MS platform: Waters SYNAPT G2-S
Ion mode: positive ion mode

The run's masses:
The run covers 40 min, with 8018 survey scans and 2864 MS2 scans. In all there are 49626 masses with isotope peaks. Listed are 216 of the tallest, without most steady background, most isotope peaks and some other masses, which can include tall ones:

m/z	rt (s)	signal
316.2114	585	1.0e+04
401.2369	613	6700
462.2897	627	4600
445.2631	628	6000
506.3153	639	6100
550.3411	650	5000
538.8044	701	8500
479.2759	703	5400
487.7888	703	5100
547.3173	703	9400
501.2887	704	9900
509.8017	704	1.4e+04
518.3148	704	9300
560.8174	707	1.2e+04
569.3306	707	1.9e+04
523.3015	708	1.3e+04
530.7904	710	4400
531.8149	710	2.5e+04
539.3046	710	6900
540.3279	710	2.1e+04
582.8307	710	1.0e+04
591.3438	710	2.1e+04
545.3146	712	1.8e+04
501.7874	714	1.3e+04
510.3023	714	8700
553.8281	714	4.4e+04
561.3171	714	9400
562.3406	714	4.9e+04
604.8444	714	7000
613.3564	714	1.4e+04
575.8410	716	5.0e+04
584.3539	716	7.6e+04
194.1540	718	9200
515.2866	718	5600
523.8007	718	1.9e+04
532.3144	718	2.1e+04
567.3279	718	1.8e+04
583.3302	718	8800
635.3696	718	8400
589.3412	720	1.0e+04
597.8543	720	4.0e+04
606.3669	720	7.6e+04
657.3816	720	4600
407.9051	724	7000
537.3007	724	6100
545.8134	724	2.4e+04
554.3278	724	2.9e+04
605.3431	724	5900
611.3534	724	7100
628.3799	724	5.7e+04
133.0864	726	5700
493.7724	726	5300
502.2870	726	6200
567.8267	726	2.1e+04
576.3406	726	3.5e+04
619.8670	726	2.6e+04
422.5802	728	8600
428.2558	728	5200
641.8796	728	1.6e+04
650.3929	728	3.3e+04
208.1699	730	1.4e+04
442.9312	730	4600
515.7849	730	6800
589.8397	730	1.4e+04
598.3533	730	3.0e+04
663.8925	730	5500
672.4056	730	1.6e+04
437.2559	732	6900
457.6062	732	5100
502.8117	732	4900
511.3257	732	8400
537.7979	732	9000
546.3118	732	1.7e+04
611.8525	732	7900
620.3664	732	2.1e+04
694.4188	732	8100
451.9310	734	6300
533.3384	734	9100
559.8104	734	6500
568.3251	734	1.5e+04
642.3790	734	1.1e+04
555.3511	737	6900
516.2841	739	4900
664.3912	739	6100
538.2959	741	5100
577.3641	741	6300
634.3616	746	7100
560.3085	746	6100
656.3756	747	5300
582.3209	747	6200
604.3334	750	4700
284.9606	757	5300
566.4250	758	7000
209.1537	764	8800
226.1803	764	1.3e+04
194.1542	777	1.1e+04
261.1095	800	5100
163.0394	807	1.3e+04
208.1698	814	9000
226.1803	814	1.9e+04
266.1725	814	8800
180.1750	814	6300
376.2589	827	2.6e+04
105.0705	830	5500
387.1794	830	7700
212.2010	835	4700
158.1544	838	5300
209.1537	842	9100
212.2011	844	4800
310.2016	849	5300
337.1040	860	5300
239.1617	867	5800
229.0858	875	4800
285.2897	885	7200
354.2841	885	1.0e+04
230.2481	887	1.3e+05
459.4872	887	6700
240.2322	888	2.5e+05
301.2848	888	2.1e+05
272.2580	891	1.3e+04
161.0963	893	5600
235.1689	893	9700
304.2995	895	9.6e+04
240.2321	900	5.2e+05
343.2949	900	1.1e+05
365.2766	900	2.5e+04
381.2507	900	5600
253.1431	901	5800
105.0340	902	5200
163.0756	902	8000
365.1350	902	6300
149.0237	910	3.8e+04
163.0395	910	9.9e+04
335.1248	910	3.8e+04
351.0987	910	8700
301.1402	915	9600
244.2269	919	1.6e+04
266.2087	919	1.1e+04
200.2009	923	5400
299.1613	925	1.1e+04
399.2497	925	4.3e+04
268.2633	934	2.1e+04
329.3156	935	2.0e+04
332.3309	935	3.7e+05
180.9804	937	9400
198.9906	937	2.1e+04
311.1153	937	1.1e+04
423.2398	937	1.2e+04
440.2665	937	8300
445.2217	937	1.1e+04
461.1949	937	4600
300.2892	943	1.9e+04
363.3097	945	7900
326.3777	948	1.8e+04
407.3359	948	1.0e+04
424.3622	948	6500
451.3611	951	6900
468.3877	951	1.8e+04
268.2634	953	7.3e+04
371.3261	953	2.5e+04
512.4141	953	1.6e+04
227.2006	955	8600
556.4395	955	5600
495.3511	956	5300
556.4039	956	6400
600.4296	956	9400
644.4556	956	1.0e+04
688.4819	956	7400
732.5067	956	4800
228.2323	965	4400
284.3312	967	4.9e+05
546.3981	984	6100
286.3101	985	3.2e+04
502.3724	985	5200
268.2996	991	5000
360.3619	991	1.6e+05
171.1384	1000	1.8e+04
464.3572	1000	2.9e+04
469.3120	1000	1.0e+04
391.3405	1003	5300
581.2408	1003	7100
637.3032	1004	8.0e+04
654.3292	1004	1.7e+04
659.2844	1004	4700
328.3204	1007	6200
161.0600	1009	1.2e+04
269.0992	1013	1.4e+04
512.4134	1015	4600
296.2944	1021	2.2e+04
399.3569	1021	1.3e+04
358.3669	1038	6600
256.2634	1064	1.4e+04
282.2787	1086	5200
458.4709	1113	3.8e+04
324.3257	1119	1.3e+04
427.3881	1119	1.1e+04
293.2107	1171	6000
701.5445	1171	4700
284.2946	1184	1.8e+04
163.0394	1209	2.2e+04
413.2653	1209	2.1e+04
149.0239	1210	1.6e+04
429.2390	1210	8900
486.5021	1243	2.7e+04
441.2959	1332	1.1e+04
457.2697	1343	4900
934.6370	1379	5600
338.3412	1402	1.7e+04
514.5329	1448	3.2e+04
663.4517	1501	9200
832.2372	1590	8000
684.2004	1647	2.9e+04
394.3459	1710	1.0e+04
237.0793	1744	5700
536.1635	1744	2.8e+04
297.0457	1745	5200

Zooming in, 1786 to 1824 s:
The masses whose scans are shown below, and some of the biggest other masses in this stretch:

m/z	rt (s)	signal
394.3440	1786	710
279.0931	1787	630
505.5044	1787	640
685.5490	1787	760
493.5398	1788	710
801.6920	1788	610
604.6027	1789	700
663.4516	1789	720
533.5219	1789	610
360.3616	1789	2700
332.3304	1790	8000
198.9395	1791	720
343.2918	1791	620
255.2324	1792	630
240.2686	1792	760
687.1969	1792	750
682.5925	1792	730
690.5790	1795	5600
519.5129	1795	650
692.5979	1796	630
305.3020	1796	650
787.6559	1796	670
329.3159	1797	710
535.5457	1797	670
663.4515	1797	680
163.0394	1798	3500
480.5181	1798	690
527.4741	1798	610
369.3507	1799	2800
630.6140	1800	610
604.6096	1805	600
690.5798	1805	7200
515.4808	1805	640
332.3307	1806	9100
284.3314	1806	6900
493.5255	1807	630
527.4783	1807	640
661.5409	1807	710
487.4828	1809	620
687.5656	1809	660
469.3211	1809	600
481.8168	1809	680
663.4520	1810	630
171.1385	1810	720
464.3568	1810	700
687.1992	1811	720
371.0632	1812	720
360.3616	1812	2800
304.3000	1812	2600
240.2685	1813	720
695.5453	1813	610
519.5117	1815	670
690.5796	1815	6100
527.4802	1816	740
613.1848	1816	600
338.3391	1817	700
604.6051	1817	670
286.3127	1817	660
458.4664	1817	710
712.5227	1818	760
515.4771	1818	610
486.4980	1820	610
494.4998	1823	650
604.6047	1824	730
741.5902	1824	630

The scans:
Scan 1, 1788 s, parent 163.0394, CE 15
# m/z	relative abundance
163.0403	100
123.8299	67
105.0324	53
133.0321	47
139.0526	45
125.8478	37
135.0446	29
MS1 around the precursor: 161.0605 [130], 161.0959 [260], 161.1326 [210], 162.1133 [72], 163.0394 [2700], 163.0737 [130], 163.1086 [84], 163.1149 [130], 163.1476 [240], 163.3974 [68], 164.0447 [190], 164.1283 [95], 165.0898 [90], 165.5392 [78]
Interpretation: Tentative composition C9H7O3+.

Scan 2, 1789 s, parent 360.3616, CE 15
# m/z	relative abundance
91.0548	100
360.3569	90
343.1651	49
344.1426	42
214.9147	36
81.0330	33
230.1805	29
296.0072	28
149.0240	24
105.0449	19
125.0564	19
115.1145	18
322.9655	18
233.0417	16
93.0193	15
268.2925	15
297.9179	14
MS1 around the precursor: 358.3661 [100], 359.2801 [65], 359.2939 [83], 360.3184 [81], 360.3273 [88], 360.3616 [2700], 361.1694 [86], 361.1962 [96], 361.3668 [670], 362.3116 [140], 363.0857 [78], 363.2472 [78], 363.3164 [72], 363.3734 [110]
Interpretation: Tentatively Cetalkonium, CCCCCCCCCCCCCCCC[N+](C)(C)Cc1ccccc1 or a related isomer (C25H46N, [M]+). Some main peaks are unassigned, so the spectrum may be mixed.

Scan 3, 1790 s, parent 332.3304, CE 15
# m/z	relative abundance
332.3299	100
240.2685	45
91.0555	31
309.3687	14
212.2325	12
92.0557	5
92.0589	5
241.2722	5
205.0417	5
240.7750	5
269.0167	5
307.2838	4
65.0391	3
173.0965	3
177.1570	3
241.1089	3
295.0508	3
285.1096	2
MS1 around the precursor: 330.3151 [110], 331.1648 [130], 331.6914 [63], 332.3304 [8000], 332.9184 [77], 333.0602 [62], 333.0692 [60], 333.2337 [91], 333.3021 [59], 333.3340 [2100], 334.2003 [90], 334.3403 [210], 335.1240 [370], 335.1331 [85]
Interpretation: Tentatively Benzyl-dimethyl-tetradecylammonium, CCCCCCCCCCCCCC[N+](C)(C)Cc1ccccc1 or a related isomer (C23H42N, [M]+). Likely class: Benzene and substituted derivatives. A better scan would help confirm this.
Peak assignments: 65.0391: C5H5+; 91.0555: C7H7+; 240.2685: C16H34N+ loss of C7H8; 332.3299: precursor

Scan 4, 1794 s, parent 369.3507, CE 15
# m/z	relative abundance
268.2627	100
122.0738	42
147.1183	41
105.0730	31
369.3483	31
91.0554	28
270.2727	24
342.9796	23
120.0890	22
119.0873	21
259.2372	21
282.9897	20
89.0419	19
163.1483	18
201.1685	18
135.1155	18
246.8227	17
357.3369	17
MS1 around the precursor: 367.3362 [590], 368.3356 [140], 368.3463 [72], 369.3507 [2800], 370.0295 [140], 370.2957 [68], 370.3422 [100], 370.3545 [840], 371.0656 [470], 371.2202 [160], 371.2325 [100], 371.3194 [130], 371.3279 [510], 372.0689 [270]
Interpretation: Tentative composition C27H45+. This spectrum alone may not be enough to confirm it. Some main peaks are unassigned, so the spectrum may be mixed.

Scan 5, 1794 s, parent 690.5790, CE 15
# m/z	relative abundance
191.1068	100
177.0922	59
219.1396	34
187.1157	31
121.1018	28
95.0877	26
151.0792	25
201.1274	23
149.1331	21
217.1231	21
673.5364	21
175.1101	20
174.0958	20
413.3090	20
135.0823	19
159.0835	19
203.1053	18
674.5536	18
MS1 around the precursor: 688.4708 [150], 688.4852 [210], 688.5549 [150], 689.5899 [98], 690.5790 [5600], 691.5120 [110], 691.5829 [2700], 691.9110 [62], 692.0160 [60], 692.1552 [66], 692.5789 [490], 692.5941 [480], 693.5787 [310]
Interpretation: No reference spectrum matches. Formula: undetermined. Fragments with one fitting formula: 149.1331 C11H17+, 121.1018 C9H13+.

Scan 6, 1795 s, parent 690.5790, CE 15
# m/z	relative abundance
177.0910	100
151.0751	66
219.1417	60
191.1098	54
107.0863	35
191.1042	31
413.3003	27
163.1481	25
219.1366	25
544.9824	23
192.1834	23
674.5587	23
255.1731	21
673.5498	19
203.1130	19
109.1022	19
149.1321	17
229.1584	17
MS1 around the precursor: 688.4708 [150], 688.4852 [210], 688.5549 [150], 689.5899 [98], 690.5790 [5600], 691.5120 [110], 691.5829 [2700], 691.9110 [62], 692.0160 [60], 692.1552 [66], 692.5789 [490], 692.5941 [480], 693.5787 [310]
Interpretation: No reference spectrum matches. Formula: undetermined. Neutral losses: NH3 to 673.5498. Fragments with one fitting formula: 163.1481 C12H19+, 109.1022 C8H13+, 107.0863 C8H11+.

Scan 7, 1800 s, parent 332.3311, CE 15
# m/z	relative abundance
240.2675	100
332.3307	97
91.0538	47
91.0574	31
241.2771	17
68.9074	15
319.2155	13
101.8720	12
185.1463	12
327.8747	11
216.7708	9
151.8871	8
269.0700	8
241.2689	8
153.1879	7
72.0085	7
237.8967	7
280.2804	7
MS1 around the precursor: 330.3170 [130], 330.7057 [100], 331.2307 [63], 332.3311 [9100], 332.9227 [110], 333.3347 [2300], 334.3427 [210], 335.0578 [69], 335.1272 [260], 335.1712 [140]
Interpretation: Tentatively Benzyl-dimethyl-tetradecylammonium, CCCCCCCCCCCCCC[N+](C)(C)Cc1ccccc1 or a related isomer (C23H42N, [M]+). Likely class: Benzene and substituted derivatives.
Peak assignments: 91.0538: C7H7+; 240.2675: C16H34N+ loss of C7H8; 332.3307: precursor

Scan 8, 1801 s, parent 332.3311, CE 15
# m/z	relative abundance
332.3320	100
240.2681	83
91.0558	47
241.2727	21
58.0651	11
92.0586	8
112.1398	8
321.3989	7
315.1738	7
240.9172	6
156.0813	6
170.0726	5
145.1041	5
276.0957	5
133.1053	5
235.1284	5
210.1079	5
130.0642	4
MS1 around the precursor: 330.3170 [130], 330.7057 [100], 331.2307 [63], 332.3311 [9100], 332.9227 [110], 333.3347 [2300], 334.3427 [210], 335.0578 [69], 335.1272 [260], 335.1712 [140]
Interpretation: Tentatively Benzyl-dimethyl-tetradecylammonium, CCCCCCCCCCCCCC[N+](C)(C)Cc1ccccc1 or a related isomer (C23H42N, [M]+). Likely class: Benzene and substituted derivatives. A better scan would help confirm this.
Peak assignments: 58.0651: C3H8N+; 91.0558: C7H7+; 240.2681: C16H34N+ loss of C7H8; 332.3320: precursor

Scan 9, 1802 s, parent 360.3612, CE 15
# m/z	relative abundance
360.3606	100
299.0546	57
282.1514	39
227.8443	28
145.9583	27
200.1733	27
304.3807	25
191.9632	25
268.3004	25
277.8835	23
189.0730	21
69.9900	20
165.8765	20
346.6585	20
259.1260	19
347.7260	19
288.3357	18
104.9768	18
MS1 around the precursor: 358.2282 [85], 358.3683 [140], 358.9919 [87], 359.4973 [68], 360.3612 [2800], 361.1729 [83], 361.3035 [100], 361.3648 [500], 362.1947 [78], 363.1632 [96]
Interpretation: Tentative composition C25H46N+. A better scan would help confirm this. Some main peaks are unassigned, so the spectrum may be mixed.

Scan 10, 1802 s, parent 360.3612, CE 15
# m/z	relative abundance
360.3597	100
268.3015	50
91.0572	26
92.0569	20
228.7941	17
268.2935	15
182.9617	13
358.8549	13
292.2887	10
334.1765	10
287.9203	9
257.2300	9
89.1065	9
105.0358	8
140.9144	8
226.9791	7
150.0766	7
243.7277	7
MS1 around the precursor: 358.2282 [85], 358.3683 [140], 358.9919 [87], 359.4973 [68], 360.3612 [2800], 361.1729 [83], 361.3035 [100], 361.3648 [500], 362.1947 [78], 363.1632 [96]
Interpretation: Tentatively Cetalkonium, CCCCCCCCCCCCCCCC[N+](C)(C)Cc1ccccc1 or a related isomer (C25H46N, [M]+).

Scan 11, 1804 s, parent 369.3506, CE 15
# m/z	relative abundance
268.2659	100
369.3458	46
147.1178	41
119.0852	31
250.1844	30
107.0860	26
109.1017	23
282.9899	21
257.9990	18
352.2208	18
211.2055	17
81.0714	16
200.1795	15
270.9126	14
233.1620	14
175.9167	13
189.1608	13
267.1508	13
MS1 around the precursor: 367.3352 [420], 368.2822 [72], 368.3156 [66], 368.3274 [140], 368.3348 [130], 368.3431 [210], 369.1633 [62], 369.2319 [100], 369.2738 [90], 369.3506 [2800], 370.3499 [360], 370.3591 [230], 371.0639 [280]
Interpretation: Tentative composition C27H45+. This spectrum alone may not be enough to confirm it. Some main peaks are unassigned, so the spectrum may be mixed.

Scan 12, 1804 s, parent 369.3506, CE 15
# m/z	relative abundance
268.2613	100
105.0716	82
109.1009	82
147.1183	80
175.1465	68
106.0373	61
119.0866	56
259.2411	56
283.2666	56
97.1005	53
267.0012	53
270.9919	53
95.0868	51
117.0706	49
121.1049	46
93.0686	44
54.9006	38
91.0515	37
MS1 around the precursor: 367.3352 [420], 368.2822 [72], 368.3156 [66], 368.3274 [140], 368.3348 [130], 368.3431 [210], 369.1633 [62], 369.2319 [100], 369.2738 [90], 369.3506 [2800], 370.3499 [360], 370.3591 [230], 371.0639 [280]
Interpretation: Tentative composition C27H45+. This spectrum alone may not be enough to confirm it. Some main peaks are unassigned, so the spectrum may be mixed.

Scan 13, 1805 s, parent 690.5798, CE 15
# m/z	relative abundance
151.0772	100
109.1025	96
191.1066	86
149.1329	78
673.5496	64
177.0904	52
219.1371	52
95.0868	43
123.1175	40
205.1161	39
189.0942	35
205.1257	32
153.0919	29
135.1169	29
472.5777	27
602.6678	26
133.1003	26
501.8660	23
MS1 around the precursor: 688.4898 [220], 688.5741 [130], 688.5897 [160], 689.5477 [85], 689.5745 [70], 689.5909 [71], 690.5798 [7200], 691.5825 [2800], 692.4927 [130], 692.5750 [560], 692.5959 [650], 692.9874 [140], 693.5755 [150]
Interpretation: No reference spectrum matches. Formula: undetermined. Neutral losses: NH3 to 673.5496. Fragments with one fitting formula: 149.1329 C11H17+, 135.1169 C10H15+, 123.1175 C9H15+, 109.1025 C8H13+, 95.0868 C7H11+.

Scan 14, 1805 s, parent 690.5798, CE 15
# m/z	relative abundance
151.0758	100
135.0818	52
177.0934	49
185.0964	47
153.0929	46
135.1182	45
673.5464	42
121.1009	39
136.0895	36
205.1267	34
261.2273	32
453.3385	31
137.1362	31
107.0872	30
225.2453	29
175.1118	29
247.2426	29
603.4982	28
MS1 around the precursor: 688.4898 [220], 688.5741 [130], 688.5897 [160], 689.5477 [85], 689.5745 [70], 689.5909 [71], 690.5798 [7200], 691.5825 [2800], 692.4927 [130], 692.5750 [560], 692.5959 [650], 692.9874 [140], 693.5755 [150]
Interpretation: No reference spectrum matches. Formula: undetermined. Neutral losses: NH3 to 673.5464. Fragments with one fitting formula: 135.1182 C10H15+.

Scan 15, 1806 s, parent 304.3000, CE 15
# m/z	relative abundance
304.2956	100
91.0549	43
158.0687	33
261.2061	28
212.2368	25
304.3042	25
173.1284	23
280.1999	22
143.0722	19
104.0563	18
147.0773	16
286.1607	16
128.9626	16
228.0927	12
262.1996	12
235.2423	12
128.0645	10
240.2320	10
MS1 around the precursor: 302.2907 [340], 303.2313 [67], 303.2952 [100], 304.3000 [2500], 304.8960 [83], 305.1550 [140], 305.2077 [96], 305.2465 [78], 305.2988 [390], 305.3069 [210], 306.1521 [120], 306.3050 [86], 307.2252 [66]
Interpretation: Tentatively Benzododecinium, CCCCCCCCCCCC[N+](C)(C)Cc1ccccc1 or a related isomer (C21H38N, [M]+).

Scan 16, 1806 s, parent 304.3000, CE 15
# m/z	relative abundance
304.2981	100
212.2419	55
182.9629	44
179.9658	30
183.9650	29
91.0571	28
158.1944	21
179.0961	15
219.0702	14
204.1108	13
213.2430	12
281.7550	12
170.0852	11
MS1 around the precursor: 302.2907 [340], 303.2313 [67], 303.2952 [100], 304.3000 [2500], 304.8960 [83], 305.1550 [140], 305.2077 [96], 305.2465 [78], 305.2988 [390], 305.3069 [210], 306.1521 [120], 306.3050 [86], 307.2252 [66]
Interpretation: Tentative composition C21H38N+. Some main peaks are unassigned, so the spectrum may be mixed.

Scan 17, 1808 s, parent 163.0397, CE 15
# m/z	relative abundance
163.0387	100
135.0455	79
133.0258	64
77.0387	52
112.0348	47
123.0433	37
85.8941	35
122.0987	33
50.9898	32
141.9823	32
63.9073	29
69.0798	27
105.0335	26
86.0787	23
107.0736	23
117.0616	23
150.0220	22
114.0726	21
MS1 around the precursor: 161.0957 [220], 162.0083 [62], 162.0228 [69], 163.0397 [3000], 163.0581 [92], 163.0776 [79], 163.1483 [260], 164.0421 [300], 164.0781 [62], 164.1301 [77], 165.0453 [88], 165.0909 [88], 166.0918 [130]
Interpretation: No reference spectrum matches. Formula: undetermined. Neutral losses: CO to 135.0455, C3H2O3 to 77.0387.

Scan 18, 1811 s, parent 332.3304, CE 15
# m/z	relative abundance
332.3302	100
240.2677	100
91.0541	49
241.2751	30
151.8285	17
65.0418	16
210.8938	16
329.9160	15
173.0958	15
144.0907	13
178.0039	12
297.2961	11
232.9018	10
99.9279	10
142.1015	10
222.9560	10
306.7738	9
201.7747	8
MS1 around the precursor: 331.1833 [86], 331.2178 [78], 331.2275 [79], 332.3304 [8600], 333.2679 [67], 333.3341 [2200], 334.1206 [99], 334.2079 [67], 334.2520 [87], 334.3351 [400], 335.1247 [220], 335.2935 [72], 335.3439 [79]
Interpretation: Tentatively Benzyl-dimethyl-tetradecylammonium, CCCCCCCCCCCCCC[N+](C)(C)Cc1ccccc1 or a related isomer (C23H42N, [M]+). Likely class: Benzene and substituted derivatives.
Peak assignments: 91.0541: C7H7+; 240.2677: C16H34N+ loss of C7H8; 332.3302: precursor

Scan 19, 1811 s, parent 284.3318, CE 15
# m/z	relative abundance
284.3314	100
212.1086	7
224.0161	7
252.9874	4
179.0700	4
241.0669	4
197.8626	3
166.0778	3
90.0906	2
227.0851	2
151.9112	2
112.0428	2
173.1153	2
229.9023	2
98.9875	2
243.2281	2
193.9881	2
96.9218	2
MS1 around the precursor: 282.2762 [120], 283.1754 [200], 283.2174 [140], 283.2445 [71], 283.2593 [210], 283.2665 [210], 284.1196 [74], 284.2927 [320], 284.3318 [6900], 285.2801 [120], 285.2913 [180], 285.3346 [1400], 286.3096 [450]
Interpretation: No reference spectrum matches. Formula: undetermined.

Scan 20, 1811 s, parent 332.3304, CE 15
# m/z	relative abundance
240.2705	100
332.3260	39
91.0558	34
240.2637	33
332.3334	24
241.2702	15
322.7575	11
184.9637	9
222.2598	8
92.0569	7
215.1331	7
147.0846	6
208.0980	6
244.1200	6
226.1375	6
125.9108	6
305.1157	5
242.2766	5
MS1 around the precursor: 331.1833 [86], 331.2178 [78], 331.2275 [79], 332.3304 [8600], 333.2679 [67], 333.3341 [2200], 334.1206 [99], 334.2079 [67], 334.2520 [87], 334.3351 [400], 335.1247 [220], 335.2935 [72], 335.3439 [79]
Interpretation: Tentative composition C23H42N+.

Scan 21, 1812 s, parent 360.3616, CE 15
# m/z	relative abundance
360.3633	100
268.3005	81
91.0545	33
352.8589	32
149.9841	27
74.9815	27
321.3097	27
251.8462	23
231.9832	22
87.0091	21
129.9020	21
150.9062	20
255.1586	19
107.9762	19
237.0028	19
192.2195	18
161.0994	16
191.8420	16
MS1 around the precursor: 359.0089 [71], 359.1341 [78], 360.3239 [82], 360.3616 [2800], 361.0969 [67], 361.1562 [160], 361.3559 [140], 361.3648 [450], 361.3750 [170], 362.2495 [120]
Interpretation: Tentatively Cetalkonium, CCCCCCCCCCCCCCCC[N+](C)(C)Cc1ccccc1 or a related isomer (C25H46N, [M]+). Some main peaks are unassigned, so the spectrum may be mixed.

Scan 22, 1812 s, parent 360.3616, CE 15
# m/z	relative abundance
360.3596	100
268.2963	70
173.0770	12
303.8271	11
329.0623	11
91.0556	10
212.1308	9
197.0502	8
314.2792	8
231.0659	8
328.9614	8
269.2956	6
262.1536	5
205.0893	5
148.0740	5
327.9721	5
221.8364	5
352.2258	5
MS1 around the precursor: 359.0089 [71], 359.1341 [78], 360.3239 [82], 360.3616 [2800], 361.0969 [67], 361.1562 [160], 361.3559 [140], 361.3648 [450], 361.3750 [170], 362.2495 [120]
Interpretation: Tentatively Cetalkonium, CCCCCCCCCCCCCCCC[N+](C)(C)Cc1ccccc1 or a related isomer (C25H46N, [M]+).
Peak assignments: 91.0556: C7H7+; 268.2963: C18H38N+ loss of C7H8; 360.3596: precursor

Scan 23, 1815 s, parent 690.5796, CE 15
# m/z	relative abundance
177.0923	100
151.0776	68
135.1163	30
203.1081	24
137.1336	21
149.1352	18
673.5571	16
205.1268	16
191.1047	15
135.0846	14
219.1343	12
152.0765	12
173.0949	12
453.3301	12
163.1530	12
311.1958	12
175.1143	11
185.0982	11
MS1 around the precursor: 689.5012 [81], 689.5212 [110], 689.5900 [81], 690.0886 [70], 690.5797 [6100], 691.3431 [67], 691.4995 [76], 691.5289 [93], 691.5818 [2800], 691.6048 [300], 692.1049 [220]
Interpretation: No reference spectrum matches. Formula: undetermined. Neutral losses: NH3 to 673.5571. Fragments with one fitting formula: 163.1530 C6H19N4O+, 137.1336 C10H17+.

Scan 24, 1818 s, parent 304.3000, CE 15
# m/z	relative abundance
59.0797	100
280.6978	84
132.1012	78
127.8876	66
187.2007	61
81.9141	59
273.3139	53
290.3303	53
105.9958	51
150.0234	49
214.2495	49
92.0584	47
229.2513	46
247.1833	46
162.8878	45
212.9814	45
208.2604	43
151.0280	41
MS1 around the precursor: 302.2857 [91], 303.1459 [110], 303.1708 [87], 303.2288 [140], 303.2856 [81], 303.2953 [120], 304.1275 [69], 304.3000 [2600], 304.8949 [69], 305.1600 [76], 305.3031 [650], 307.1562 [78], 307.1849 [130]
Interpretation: Tentative composition C21H38N+. A better scan would help confirm this. Some main peaks are unassigned, so the spectrum may be mixed.

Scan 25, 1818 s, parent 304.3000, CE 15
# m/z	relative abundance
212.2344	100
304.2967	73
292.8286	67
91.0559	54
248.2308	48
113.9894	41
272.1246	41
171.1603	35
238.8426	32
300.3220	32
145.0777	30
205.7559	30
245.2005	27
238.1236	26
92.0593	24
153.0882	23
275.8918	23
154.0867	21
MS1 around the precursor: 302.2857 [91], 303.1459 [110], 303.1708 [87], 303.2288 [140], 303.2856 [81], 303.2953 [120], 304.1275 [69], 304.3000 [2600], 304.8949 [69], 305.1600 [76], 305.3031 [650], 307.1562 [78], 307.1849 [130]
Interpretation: Tentatively Benzododecinium, CCCCCCCCCCCC[N+](C)(C)Cc1ccccc1 or a related isomer (C21H38N, [M]+). Some main peaks are unassigned, so the spectrum may be mixed.

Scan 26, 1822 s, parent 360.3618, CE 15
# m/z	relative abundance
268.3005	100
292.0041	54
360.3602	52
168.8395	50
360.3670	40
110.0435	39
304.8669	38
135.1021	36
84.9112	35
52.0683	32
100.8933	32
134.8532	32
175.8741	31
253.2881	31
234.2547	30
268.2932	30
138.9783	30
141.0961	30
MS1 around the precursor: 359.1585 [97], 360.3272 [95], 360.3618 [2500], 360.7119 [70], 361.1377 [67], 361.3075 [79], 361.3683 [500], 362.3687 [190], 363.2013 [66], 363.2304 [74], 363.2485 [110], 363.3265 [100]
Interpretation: Tentative composition C25H46N+. Some main peaks are unassigned, so the spectrum may be mixed.

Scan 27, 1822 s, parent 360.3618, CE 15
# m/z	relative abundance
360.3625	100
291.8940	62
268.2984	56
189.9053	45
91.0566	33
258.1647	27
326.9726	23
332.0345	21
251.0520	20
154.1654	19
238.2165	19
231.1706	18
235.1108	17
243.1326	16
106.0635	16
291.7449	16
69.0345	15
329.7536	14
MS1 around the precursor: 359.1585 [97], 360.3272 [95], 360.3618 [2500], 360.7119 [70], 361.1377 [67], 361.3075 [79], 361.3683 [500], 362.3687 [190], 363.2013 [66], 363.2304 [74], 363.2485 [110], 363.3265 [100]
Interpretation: Tentative composition C25H46N+. Some main peaks are unassigned, so the spectrum may be mixed.

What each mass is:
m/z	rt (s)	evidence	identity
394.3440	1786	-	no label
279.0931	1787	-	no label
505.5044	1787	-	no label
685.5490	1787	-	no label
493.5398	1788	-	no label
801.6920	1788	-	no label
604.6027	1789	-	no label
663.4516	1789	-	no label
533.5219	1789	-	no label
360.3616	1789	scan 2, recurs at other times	tentatively Cetalkonium or an isomer, C25H46N [M]+ (the spectrum may be mixed), usually a lab contaminant (perhaps background, or a peak's tail)
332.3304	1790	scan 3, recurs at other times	tentatively Benzyl-dimethyl-tetradecylammonium or an isomer, C23H42N [M]+, usually a lab contaminant (perhaps background, or a peak's tail)
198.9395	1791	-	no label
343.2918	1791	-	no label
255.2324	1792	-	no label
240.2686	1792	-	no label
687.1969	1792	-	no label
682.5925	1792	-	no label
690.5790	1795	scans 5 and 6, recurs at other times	no label (perhaps background, or a peak's tail)
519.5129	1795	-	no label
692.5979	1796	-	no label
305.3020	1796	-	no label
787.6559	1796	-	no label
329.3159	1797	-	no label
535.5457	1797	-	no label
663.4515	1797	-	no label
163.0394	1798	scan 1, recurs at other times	tentatively C9H7O3+ (perhaps background, or a peak's tail)
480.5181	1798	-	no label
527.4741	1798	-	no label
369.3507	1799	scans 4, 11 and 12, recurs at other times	tentatively C27H45+ (the spectrum may be mixed) (perhaps background, or a peak's tail)
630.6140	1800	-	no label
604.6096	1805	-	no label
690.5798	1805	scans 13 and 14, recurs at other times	no label (perhaps background, or a peak's tail)
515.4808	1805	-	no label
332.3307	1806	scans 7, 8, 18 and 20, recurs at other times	tentatively Benzyl-dimethyl-tetradecylammonium or an isomer, C23H42N [M]+, usually a lab contaminant (perhaps background, or a peak's tail)
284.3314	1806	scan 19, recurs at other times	no label (perhaps background, or a peak's tail)
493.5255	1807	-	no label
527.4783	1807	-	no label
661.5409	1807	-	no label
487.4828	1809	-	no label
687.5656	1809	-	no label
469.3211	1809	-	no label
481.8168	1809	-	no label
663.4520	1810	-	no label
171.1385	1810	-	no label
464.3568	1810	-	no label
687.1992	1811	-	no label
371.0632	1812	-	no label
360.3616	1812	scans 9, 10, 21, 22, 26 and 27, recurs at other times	tentatively Cetalkonium or an isomer, C25H46N [M]+, usually a lab contaminant (perhaps background, or a peak's tail)
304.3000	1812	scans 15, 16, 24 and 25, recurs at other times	tentatively Benzododecinium or an isomer, C21H38N [M]+, usually a lab contaminant (perhaps background, or a peak's tail)
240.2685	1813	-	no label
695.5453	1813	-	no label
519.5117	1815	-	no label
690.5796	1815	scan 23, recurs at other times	no label (perhaps background, or a peak's tail)
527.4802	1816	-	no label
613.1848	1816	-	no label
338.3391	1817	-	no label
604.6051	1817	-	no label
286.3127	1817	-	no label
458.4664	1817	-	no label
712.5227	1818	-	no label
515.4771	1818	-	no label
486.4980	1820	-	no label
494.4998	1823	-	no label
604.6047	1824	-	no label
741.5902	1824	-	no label